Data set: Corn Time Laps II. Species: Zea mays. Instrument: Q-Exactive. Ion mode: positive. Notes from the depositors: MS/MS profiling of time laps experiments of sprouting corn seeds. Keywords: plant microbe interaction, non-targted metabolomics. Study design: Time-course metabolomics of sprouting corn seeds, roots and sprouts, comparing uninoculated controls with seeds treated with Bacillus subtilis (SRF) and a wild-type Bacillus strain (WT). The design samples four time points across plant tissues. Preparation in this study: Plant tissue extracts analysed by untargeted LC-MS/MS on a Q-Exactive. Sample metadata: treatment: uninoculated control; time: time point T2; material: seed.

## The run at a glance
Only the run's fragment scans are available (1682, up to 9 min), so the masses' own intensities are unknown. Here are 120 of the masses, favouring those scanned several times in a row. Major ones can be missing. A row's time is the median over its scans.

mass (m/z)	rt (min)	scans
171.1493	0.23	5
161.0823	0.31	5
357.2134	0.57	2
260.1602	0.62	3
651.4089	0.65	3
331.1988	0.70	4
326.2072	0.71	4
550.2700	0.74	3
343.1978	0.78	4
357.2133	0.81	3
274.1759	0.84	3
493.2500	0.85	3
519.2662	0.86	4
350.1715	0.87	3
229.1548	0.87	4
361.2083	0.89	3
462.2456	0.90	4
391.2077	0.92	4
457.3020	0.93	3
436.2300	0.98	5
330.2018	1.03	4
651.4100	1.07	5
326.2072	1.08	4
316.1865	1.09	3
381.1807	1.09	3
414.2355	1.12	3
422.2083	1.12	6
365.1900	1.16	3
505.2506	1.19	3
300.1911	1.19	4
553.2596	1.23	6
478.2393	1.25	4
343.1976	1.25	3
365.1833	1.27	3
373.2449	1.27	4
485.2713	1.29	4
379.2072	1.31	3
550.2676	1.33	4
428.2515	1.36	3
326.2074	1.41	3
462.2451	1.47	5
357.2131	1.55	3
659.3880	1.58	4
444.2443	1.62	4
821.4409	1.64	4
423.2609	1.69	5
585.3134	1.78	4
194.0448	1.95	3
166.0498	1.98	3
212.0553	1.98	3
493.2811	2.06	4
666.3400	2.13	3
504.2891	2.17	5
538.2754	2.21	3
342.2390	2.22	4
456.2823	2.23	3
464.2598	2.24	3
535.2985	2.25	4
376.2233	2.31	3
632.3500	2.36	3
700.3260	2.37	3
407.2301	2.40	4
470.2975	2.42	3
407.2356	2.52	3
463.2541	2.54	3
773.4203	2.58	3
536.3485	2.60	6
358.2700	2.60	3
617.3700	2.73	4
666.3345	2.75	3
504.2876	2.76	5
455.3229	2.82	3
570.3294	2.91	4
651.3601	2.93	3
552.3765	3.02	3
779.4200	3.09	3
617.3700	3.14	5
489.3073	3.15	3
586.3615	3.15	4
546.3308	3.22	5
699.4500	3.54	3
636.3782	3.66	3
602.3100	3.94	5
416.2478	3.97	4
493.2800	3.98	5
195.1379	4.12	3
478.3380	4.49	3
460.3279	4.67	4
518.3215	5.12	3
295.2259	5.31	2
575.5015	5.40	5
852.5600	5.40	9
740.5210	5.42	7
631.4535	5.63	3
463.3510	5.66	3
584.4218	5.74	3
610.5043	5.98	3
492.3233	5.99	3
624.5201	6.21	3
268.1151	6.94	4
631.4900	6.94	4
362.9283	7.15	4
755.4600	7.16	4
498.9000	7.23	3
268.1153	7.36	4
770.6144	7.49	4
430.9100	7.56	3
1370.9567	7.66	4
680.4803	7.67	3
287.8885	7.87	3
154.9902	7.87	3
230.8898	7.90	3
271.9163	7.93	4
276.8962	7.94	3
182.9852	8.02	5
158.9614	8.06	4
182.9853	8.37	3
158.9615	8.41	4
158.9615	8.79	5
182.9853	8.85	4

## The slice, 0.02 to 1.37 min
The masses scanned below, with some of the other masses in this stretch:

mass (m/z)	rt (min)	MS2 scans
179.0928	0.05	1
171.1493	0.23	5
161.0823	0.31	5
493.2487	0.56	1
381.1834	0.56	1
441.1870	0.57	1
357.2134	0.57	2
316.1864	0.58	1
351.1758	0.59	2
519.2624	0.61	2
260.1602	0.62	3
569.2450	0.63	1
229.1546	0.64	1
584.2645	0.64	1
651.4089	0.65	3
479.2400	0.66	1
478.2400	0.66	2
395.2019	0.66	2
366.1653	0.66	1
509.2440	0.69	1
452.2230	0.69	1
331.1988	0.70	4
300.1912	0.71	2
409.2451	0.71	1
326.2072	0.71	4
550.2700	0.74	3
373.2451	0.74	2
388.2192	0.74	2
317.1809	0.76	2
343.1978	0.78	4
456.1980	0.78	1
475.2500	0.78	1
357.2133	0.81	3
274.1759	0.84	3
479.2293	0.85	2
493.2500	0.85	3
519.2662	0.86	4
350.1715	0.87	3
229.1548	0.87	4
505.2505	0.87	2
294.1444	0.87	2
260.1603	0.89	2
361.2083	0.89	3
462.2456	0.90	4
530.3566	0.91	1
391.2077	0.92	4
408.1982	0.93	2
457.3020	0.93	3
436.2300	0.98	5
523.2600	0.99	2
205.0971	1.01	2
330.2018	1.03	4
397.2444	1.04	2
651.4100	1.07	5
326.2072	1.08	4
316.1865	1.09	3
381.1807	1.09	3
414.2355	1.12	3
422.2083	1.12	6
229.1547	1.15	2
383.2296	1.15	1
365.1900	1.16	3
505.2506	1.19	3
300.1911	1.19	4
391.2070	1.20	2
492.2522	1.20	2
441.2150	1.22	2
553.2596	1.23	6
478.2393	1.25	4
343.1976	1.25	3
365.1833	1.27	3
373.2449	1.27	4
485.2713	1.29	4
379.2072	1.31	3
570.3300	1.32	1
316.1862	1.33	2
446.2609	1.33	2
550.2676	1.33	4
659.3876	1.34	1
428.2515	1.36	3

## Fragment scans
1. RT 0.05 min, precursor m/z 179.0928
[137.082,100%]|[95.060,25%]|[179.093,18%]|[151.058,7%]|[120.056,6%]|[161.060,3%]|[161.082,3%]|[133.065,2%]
Ion C8H11N4O+, likely [M+H]+ of C8H10N4O; structure open.
Peak assignments:
95.060: C5H7N2+ (C3H4N2O lost)
120.056: C6H6N3+ (C2H5NO lost)
137.082: C6H9N4+ (C2H2O lost)
179.093: C8H11N4O+ (precursor)

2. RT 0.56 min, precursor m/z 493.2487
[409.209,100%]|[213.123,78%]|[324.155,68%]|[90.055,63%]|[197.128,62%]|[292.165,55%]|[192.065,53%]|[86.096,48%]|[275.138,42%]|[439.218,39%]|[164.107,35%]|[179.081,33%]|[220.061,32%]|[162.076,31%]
Tentative composition C20H37N4O10+.
Peak assignments:
86.096: C5H12N+
90.055: C3H8NO2+
162.076: C6H12NO4+
164.107: C10H14NO+
179.081: C9H11N2O2+
192.065: C10H10NO3+
197.128: C10H17N2O2+
213.123: C10H17N2O3+
220.061: C11H10NO4+
439.218: C20H31N4O7+ (3 H2O lost)

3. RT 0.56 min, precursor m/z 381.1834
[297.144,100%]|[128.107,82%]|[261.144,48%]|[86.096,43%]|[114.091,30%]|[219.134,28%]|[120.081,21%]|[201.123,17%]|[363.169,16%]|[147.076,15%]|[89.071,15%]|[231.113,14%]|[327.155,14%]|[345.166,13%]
Tentative composition C15H29N2O9+. A better scan would help confirm this.
Peak assignments:
86.096: C5H12N+
89.071: C3H9N2O+
114.091: C6H12NO+
120.081: C8H10N+
128.107: C7H14NO+
147.076: C5H11N2O3+
201.123: C9H17N2O3+
219.134: C9H19N2O4+
231.113: C13H15N2O2+
261.144: C11H21N2O5+
297.144: C14H21N2O5+
327.155: C15H23N2O6+ (3 H2O lost)
345.166: C15H25N2O7+ (2 H2O lost)

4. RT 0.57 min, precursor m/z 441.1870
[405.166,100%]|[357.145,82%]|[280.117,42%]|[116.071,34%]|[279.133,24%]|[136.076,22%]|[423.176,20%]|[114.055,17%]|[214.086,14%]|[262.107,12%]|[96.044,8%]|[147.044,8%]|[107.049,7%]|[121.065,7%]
Ion C20H29N2O9+, likely [M+H]+ of C20H28N2O9; structure open.
Chance of each structure for C20H28N2O9 [M+H]+:
9% O=C(CNC(Cc1ccc(O)cc1)C(=O)N1CCCC1C(=O)O)C(O)C(O)C(O)CO (in silico)
5% O=C(O)C1CCCN1C(=O)C(Cc1ccc(O)cc1)NCC1(O)OC(CO)C(O)C1O (in silico)
86% other
Peak assignments:
96.044: C5H6NO+
107.049: C7H7O+
114.055: C5H8NO2+
116.071: C5H10NO2+
121.065: C8H9O+
136.076: C8H10NO+
147.044: C9H7O2+
214.086: C13H12NO2+
262.107: C14H16NO4+
279.133: C14H19N2O4+
280.117: C14H18NO5+
357.145: C19H21N2O5+
405.166: C20H25N2O7+ (2 H2O lost)
423.176: C20H27N2O8+ (H2O lost)

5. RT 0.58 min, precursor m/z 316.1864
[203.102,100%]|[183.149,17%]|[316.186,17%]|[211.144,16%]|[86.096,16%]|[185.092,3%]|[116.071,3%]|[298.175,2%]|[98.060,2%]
Tentatively Ile-Pro-Ser, CCC(C)C(N)C(=O)N1CCCC1C(=O)NC(CO)C(=O)O or a related isomer (C14H25N3O5, [M+H]+). Likely class: Polypeptides.
Chance of each structure for C14H25N3O5 [M+H]+:
25% Ile-Pro-Ser, CCC(C)C(N)C(=O)N1CCCC1C(=O)NC(CO)C(=O)O
20% Leu-Pro-Ser, CC(C)CC(N)C(=O)N1CCCC1C(=O)NC(CO)C(=O)O
55% other
Peak assignments:
86.096: C5H12N+
183.149: C10H19N2O+
203.102: C8H15N2O4+
211.144: C11H19N2O2+
316.186: C14H26N3O5+ (precursor)

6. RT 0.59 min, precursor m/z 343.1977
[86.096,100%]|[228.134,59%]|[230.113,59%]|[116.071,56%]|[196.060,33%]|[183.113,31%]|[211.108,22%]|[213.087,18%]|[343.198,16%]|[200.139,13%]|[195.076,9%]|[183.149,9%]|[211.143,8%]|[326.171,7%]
Tentatively Leu-Asn-Pro, CC(C)CC(N)C(=O)NC(CC(N)=O)C(=O)N1CCCC1C(=O)O or a related isomer (C15H26N4O5, [M+H]+). Likely class: Polypeptides.
Peak assignments:
86.096: C5H12N+
116.071: C5H10NO2+
183.113: C9H15N2O2+
183.149: C10H19N2O+
195.076: C9H11N2O3+
196.060: C9H10NO4+
200.139: C9H18N3O2+
211.108: C10H15N2O3+
211.143: C11H19N2O2+
213.087: C9H13N2O4+
228.134: C10H18N3O3+
230.113: C9H16N3O4+
326.171: C15H24N3O5+ (NH3 lost)
343.198: C15H27N4O5+ (precursor)

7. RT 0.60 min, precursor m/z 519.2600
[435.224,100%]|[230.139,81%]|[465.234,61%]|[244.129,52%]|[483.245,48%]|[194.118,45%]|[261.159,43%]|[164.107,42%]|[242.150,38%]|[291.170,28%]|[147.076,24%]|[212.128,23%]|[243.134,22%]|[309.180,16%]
By mass alone: 147.076 C5H11N2O3+.

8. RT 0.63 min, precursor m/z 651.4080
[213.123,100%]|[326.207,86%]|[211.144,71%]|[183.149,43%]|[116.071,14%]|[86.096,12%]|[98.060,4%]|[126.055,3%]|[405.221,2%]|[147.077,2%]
Composition C32H55N6O8+; not identified further. Likely class: Polypeptides.
Peak assignments:
86.096: C5H12N+
116.071: C5H10NO2+
183.149: C10H19N2O+
211.144: C11H19N2O2+
213.123: C10H17N2O3+
326.207: C16H28N3O4+

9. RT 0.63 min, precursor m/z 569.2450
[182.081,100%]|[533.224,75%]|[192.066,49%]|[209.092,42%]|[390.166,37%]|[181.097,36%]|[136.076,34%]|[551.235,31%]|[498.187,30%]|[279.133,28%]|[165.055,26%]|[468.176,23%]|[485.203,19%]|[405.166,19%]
Ion C25H37N4O11+, likely [M+H]+ of C25H36N4O11; structure open.
Chance of each structure for C25H36N4O11 [M+H]+:
11% NC(=O)CCC(NCC(=O)C(O)C(O)C(O)CO)C(=O)N1CCCC1C(=O)NC(Cc1ccc(O)cc1)C(=O)O (in silico)
89% other
Peak assignments:
136.076: C8H10NO+
165.055: C9H9O3+
181.097: C9H13N2O2+
182.081: C9H12NO3+
192.066: C10H10NO3+
209.092: C10H13N2O3+
279.133: C14H19N2O4+
390.166: C19H24N3O6+
405.166: C20H25N2O7+
468.176: C24H26N3O7+
498.187: C25H28N3O8+
533.224: C25H33N4O9+ (2 H2O lost)
551.235: C25H35N4O10+ (H2O lost)

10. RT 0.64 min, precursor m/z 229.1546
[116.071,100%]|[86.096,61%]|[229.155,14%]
Ion C11H21N2O3+, likely [M+H]+ of C11H20N2O3; structure open. Likely class: Carboxylic acids and derivatives.
Chance of each structure for C11H20N2O3 [M+H]+:
29% H-Ile-Pro-OH, CCC(C)C(N)C(=O)N1CCCC1C(=O)O
17% Leucylproline, CC(C)CC(N)C(=O)N1CCCC1C(=O)O
54% other
Peak assignments:
86.096: C5H12N+
116.071: C5H10NO2+
229.155: C11H21N2O3+ (precursor)

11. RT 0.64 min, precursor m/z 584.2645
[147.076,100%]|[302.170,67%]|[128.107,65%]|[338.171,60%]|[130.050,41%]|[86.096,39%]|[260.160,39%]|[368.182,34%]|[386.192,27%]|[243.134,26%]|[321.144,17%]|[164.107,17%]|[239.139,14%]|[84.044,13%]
Mass differences fit C12H20O10 to 260.160. By mass alone: 130.050 C5H8NO3+, 86.096 C5H12N+, 84.044 C4H6NO+. Ranked ion formulas (unconfirmed): C23H42N3O14+ 0.18.

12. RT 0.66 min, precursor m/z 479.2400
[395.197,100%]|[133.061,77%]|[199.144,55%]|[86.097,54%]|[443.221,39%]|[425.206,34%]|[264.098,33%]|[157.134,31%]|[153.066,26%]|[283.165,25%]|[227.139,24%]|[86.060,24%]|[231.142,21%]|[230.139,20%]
Mass differences fit 2 H2O to 443.221. By mass alone: 86.097 C5H12N+, 86.060 C4H8NO+.

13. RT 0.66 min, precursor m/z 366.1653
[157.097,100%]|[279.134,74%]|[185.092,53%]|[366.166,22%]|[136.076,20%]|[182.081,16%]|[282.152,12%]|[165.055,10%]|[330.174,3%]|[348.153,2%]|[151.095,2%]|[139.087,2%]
Tentatively Ser-Pro-Tyr, NC(CO)C(=O)N1CCCC1C(=O)NC(Cc1ccc(O)cc1)C(=O)O or a related isomer (C17H23N3O6, [M+H]+). Likely class: Polypeptides.
Peak assignments:
136.076: C8H10NO+
157.097: C7H13N2O2+
165.055: C9H9O3+
182.081: C9H12NO3+
185.092: C8H13N2O3+
279.134: C14H19N2O4+ (C3H5NO2 lost)
366.166: C17H24N3O6+ (precursor)

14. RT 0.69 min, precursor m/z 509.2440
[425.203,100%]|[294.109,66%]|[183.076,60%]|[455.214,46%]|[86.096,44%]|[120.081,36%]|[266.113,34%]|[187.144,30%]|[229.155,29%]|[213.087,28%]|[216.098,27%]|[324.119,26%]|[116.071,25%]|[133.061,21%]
Ion C20H37N4O11+, likely [M+H]+ of C20H36N4O11; structure open. A better scan would help confirm this.
Peak assignments:
86.096: C5H12N+
116.071: C5H10NO2+
120.081: C8H10N+
133.061: C4H9N2O3+
183.076: C8H11N2O3+
187.144: C9H19N2O2+
213.087: C9H13N2O4+
216.098: C8H14N3O4+
229.155: C11H21N2O3+
266.113: C12H16N3O4+
455.214: C20H31N4O8+ (3 H2O lost)

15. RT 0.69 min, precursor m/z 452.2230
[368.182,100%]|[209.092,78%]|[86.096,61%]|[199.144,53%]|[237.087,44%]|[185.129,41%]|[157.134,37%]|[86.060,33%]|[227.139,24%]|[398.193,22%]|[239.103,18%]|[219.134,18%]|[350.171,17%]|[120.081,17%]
Mass differences fit 3 H2O to 398.193. By mass alone: 120.081 C8H10N+, 86.096 C5H12N+, 86.060 C4H8NO+. Ranked ion formulas (unconfirmed): C18H34N3O10+ 0.09.

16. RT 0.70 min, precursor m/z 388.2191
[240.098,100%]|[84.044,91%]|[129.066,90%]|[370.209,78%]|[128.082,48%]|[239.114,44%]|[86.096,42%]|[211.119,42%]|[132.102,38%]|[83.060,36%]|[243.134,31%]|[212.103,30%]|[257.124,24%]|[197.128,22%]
Ion C16H30N5O6+, likely [M+H]+ of C16H29N5O6; structure open.
Chance of each structure for C16H29N5O6 [M+H]+:
28% Gln-Gln-Leu, CC(C)CC(NC(=O)C(CCC(N)=O)NC(=O)C(N)CCC(N)=O)C(=O)O
15% Gln-Gln-Ile, CCC(C)C(NC(=O)C(CCC(N)=O)NC(=O)C(N)CCC(N)=O)C(=O)O
57% other
Peak assignments:
83.060: C4H7N2+
84.044: C4H6NO+
86.096: C5H12N+
128.082: C5H10N3O+
129.066: C5H9N2O2+
132.102: C6H14NO2+
197.128: C10H17N2O2+
212.103: C9H14N3O3+
239.114: C10H15N4O3+
240.098: C10H14N3O4+
243.134: C11H19N2O4+
257.124: C10H17N4O4+
370.209: C16H28N5O5+ (H2O lost)

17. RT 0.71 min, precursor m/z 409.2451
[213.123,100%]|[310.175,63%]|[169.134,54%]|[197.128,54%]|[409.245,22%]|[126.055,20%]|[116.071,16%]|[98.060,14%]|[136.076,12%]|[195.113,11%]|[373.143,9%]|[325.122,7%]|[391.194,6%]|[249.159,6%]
Ion C20H33N4O5+, likely [M+H]+ of C20H32N4O5; structure open. Likely class: Polypeptides.
Chance of each structure for C20H32N4O5 [M+H]+:
22% CC(C)C(N)C(=O)N1CCCC1C(=O)N1CCCC1C(=O)N1CCCC1C(=O)O (in silico)
78% other
Peak assignments:
98.060: C5H8NO+
116.071: C5H10NO2+
126.055: C6H8NO2+
136.076: C8H10NO+
169.134: C9H17N2O+
195.113: C10H15N2O2+
197.128: C10H17N2O2+
213.123: C10H17N2O3+
249.159: C14H21N2O2+
310.175: C15H24N3O4+ (C5H9NO lost)
409.245: C20H33N4O5+ (precursor)

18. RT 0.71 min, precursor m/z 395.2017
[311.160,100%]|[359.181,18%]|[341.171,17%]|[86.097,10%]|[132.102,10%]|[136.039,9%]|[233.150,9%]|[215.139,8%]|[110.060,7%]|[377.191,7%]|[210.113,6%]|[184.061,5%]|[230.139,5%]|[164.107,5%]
Ion C16H31N2O9+, likely [M+H]+ of C16H30N2O9; structure open. Likely class: Carboxylic acids and derivatives.
Peak assignments:
86.097: C5H12N+
110.060: C6H8NO+
132.102: C6H14NO2+
136.039: C7H6NO2+
164.107: C10H14NO+
184.061: C8H10NO4+
210.113: C11H16NO3+
215.139: C10H19N2O3+
230.139: C11H20NO4+
233.150: C10H21N2O4+
311.160: C15H23N2O5+
341.171: C16H25N2O6+ (3 H2O lost)
359.181: C16H27N2O7+ (2 H2O lost)
377.191: C16H29N2O8+ (H2O lost)

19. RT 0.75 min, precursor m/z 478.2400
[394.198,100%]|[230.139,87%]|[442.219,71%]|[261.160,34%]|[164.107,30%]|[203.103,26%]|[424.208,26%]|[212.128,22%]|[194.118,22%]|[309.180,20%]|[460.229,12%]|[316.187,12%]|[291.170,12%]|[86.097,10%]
Mass differences fit H2O to 460.229, 2 H2O to 442.219, 3 H2O to 424.208, C6H10O5 to 316.187. By mass alone: 86.097 C5H12N+. Ranked ion formulas (unconfirmed): C20H36N3O10+ 0.37.

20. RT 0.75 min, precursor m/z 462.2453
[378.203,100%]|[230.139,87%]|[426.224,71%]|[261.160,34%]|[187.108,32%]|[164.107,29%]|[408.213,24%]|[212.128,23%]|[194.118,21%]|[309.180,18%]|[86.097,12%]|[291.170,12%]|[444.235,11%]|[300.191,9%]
Ion C20H36N3O9+, likely [M+H]+ of C20H35N3O9; structure open. Likely class: Carboxylic acids and derivatives. A better scan would help confirm this.
Chance of each structure for C20H35N3O9 [M+H]+:
7% CCC(C)C(NCC(=O)C(O)C(O)C(O)CO)C(=O)N1CCCC1C(=O)NC(C)C(=O)O (in silico)
7% CC(C)CC(NCC(=O)C(O)C(O)C(O)CO)C(=O)N1CCCC1C(=O)NC(C)C(=O)O (in silico)
86% other
Peak assignments:
86.097: C5H12N+
164.107: C10H14NO+
187.108: C8H15N2O3+
194.118: C11H16NO2+
212.128: C11H18NO3+
230.139: C11H20NO4+
300.191: C14H26N3O4+
309.180: C16H25N2O4+
378.203: C19H28N3O5+
408.213: C20H30N3O6+ (3 H2O lost)
426.224: C20H32N3O7+ (2 H2O lost)
444.235: C20H34N3O8+ (H2O lost)

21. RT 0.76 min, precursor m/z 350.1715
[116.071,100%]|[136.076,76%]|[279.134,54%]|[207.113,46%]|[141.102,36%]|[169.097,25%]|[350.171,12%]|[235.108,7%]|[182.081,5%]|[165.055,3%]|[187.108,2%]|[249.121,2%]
Likely Ala-Tyr-Pro, CC(N)C(=O)NC(Cc1ccc(O)cc1)C(=O)N1CCCC1C(=O)O or a close isomer (C17H23N3O5, [M+H]+). Likely class: Carboxylic acids and derivatives.
Peak assignments:
116.071: C5H10NO2+
136.076: C8H10NO+
141.102: C7H13N2O+
169.097: C8H13N2O2+
182.081: C9H12NO3+
207.113: C11H15N2O2+
235.108: C12H15N2O3+
279.134: C14H19N2O4+ (C3H5NO lost)
350.171: C17H24N3O5+ (precursor)

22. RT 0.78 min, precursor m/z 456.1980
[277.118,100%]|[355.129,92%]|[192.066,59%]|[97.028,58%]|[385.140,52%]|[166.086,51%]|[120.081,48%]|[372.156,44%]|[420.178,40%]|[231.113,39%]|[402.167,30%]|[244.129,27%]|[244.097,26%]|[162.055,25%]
Reads as metal adduct ion.

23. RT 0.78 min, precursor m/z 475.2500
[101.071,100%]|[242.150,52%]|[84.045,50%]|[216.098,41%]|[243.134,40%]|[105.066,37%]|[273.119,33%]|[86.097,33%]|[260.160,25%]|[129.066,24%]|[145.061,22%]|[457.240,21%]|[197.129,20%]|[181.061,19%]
Ion C19H35N6O8+, likely [M+H]+ of C19H34N6O8; structure open.
Peak assignments:
84.045: C4H6NO+
86.097: C5H12N+
101.071: C4H9N2O+
105.066: C3H9N2O2+
129.066: C5H9N2O2+
145.061: C5H9N2O3+
181.061: C8H9N2O3+
197.129: C10H17N2O2+
216.098: C8H14N3O4+
242.150: C11H20N3O3+
260.160: C11H22N3O4+
273.119: C10H17N4O5+
457.240: C19H33N6O7+ (H2O lost)

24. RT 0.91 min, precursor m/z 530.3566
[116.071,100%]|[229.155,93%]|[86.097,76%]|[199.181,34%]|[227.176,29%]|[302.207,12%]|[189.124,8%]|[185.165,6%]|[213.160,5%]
By mass alone: 116.071 C5H10NO2+, 86.097 C5H12N+. Ranked ion formulas (unconfirmed): C30H48N3O5+ 0.10.

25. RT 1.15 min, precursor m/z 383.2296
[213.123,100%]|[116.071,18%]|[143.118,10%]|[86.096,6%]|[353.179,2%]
Ion C18H31N4O5+, likely [M+H]+ of C18H30N4O5; structure open. Likely class: Polypeptides.
Chance of each structure for C18H30N4O5 [M+H]+:
9% CCC(C)C(NC(=O)CN)C(=O)N1CCCC1C(=O)N1CCCC1C(=O)O (in silico)
8% CC(C)CC(NC(=O)CN)C(=O)N1CCCC1C(=O)N1CCCC1C(=O)O (in silico)
3% Ala-Val-Pro-Pro, CC(N)C(=O)NC(C(=O)N1CCCC1C(=O)N1CCCC1C(=O)O)C(C)C
80% other
Peak assignments:
86.096: C5H12N+
116.071: C5H10NO2+
143.118: C7H15N2O+
213.123: C10H17N2O3+

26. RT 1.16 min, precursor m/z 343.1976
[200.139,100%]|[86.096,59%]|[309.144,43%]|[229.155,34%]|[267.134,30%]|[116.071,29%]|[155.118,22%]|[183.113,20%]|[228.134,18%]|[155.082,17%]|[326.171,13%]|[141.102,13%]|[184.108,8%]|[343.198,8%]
Ion C15H27N4O5+, likely [M+H]+ of C15H26N4O5; structure open.
Peak assignments:
86.096: C5H12N+
116.071: C5H10NO2+
141.102: C7H13N2O+
155.082: C7H11N2O2+
155.118: C8H15N2O+
183.113: C9H15N2O2+
184.108: C8H14N3O2+
200.139: C9H18N3O2+
228.134: C10H18N3O3+
229.155: C11H21N2O3+
267.134: C13H19N2O4+ (C2H8N2O lost)
326.171: C15H24N3O5+ (NH3 lost)
343.198: C15H27N4O5+ (precursor)

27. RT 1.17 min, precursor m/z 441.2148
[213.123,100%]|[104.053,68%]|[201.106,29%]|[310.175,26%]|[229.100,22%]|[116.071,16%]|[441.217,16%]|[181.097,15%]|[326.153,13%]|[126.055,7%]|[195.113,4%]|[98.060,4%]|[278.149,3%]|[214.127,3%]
Ion C20H33N4O5S+, likely [M+H]+ of C20H32N4O5S; structure open. Likely class: Polypeptides.
Chance of each structure for C20H32N4O5S [M+H]+:
22% CSCCC(N)C(=O)N1CCCC1C(=O)N1CCCC1C(=O)N1CCCC1C(=O)O (in silico)
78% other
Peak assignments:
98.060: C5H8NO+
104.053: C4H10NS+
116.071: C5H10NO2+
126.055: C6H8NO2+
181.097: C9H13N2O2+
195.113: C10H15N2O2+
201.106: C9H17N2OS+
213.123: C10H17N2O3+
310.175: C15H24N3O4+
326.153: C15H24N3O3S+
441.217: C20H33N4O5S+ (precursor)

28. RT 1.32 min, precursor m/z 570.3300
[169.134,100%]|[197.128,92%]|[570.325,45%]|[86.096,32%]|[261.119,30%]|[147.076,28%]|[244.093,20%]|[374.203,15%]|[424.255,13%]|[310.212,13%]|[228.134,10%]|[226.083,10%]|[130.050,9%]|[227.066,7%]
By mass alone: 130.050 C5H8NO3+, 86.096 C5H12N+.

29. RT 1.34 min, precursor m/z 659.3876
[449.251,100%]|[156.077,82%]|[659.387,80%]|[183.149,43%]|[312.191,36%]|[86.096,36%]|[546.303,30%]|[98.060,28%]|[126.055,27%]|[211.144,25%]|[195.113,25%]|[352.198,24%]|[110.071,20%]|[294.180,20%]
Ion C32H51N8O7+, likely [M+H]+ of C32H50N8O7; structure open.
Chance of each structure for C32H50N8O7 [M+H]+:
8% CC(C)CC(N)C(=O)N1CCCC1C(=O)N1CCCC1C(=O)N1CCCC1C(=O)NC(C(=O)NC(Cc1cnc[nH]1)C(=O)O)C(C)C (in silico)
4% CCC(C)C(N)C(=O)N1CCCC1C(=O)N1CCCC1C(=O)N1CCCC1C(=O)NC(C(=O)NC(Cc1cnc[nH]1)C(=O)O)C(C)C (in silico)
88% other
Peak assignments:
86.096: C5H12N+
98.060: C5H8NO+
110.071: C5H8N3+
126.055: C6H8NO2+
156.077: C6H10N3O2+
183.149: C10H19N2O+
195.113: C10H15N2O2+
211.144: C11H19N2O2+
294.180: C15H24N3O3+
312.191: C15H26N3O4+
352.198: C16H26N5O4+
546.303: C26H40N7O6+
659.387: C32H51N8O7+ (precursor)

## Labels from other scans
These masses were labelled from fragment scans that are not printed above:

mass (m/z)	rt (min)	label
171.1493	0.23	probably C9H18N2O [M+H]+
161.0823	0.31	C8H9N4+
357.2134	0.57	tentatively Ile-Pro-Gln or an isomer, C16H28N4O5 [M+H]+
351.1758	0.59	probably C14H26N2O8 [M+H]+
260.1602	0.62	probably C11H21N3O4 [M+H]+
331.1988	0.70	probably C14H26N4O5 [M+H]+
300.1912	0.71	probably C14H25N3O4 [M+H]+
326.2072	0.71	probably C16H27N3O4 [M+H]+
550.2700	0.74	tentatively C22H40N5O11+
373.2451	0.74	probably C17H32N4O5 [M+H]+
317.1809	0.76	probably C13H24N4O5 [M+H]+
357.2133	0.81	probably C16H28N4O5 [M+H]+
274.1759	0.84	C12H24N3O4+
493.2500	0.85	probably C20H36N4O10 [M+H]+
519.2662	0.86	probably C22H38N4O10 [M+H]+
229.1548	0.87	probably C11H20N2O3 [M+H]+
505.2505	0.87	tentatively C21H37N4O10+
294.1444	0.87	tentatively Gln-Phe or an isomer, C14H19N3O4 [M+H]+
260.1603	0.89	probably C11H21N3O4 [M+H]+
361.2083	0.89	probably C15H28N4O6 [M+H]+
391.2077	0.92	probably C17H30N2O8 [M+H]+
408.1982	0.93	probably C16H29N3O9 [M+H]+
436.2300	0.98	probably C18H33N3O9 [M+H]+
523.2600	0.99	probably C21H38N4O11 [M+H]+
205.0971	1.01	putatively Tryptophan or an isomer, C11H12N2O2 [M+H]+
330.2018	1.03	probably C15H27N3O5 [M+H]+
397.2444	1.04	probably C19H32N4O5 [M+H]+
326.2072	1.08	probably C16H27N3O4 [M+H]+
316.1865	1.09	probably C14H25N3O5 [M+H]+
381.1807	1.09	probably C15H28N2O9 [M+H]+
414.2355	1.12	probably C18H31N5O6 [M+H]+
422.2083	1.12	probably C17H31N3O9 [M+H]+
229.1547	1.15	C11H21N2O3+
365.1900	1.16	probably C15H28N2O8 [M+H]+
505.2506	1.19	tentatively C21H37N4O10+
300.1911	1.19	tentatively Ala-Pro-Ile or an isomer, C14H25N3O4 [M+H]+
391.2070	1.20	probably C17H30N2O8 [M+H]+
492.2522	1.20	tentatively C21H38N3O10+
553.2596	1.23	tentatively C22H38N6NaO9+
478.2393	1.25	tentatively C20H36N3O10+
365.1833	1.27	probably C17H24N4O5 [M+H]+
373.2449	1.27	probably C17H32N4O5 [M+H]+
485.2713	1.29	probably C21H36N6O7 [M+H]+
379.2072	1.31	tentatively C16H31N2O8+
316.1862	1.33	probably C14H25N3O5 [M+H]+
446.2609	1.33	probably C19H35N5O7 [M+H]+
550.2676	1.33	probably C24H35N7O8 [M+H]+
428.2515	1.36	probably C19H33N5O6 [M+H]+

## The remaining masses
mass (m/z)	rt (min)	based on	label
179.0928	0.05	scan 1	probably C8H10N4O [M+H]+
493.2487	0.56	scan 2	tentatively C20H37N4O10+
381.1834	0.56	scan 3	tentatively C15H29N2O9+
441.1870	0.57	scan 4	probably C20H28N2O9 [M+H]+
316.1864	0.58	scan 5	tentatively Ile-Pro-Ser or an isomer, C14H25N3O5 [M+H]+
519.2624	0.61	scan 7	not assigned
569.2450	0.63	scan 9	probably C25H36N4O11 [M+H]+
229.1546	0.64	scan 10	probably C11H20N2O3 [M+H]+
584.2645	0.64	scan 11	not assigned
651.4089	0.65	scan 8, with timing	probably [2M+H]+ of the molecule that gives 326.2072 (C16H27N3O4)
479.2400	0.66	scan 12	not assigned
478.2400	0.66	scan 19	not assigned
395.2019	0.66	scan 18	probably C16H30N2O9 [M+H]+
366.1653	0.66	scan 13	tentatively Ser-Pro-Tyr or an isomer, C17H23N3O6 [M+H]+
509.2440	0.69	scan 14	probably C20H36N4O11 [M+H]+
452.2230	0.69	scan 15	not assigned
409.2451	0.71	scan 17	probably C20H32N4O5 [M+H]+
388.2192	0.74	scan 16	probably C16H29N5O6 [M+H]+
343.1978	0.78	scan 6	tentatively Leu-Asn-Pro or an isomer, C15H26N4O5 [M+H]+
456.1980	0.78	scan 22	probably a metal adduct ion
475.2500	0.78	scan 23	probably C19H34N6O8 [M+H]+
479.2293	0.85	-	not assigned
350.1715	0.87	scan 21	likely Ala-Tyr-Pro or an isomer, C17H23N3O5 [M+H]+
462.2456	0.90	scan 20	probably C20H35N3O9 [M+H]+
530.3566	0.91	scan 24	not assigned
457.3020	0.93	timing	probably [2M+H]+ of the molecule that gives 229.1548 (C11H20N2O3)
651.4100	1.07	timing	probably [2M+H]+ of the molecule that gives 326.2072 (C16H27N3O4)
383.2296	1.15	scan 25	probably C18H30N4O5 [M+H]+
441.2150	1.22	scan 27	probably C20H32N4O5S [M+H]+
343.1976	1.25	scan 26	probably C15H26N4O5 [M+H]+
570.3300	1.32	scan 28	not assigned
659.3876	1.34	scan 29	probably C32H50N8O7 [M+H]+

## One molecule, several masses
- At 0.71 min, 2 masses probably come from one molecule, C16H27N3O4: 326.2072 [M+H]+ and 651.4089 [2M+H]+.
- At 0.87 min, 2 masses probably come from one molecule, C11H20N2O3: 229.1548 [M+H]+ and 457.3020 [2M+H]+.
- At 1.08 min, 2 masses probably come from one molecule, C16H27N3O4: 326.2072 [M+H]+ and 651.4100 [2M+H]+.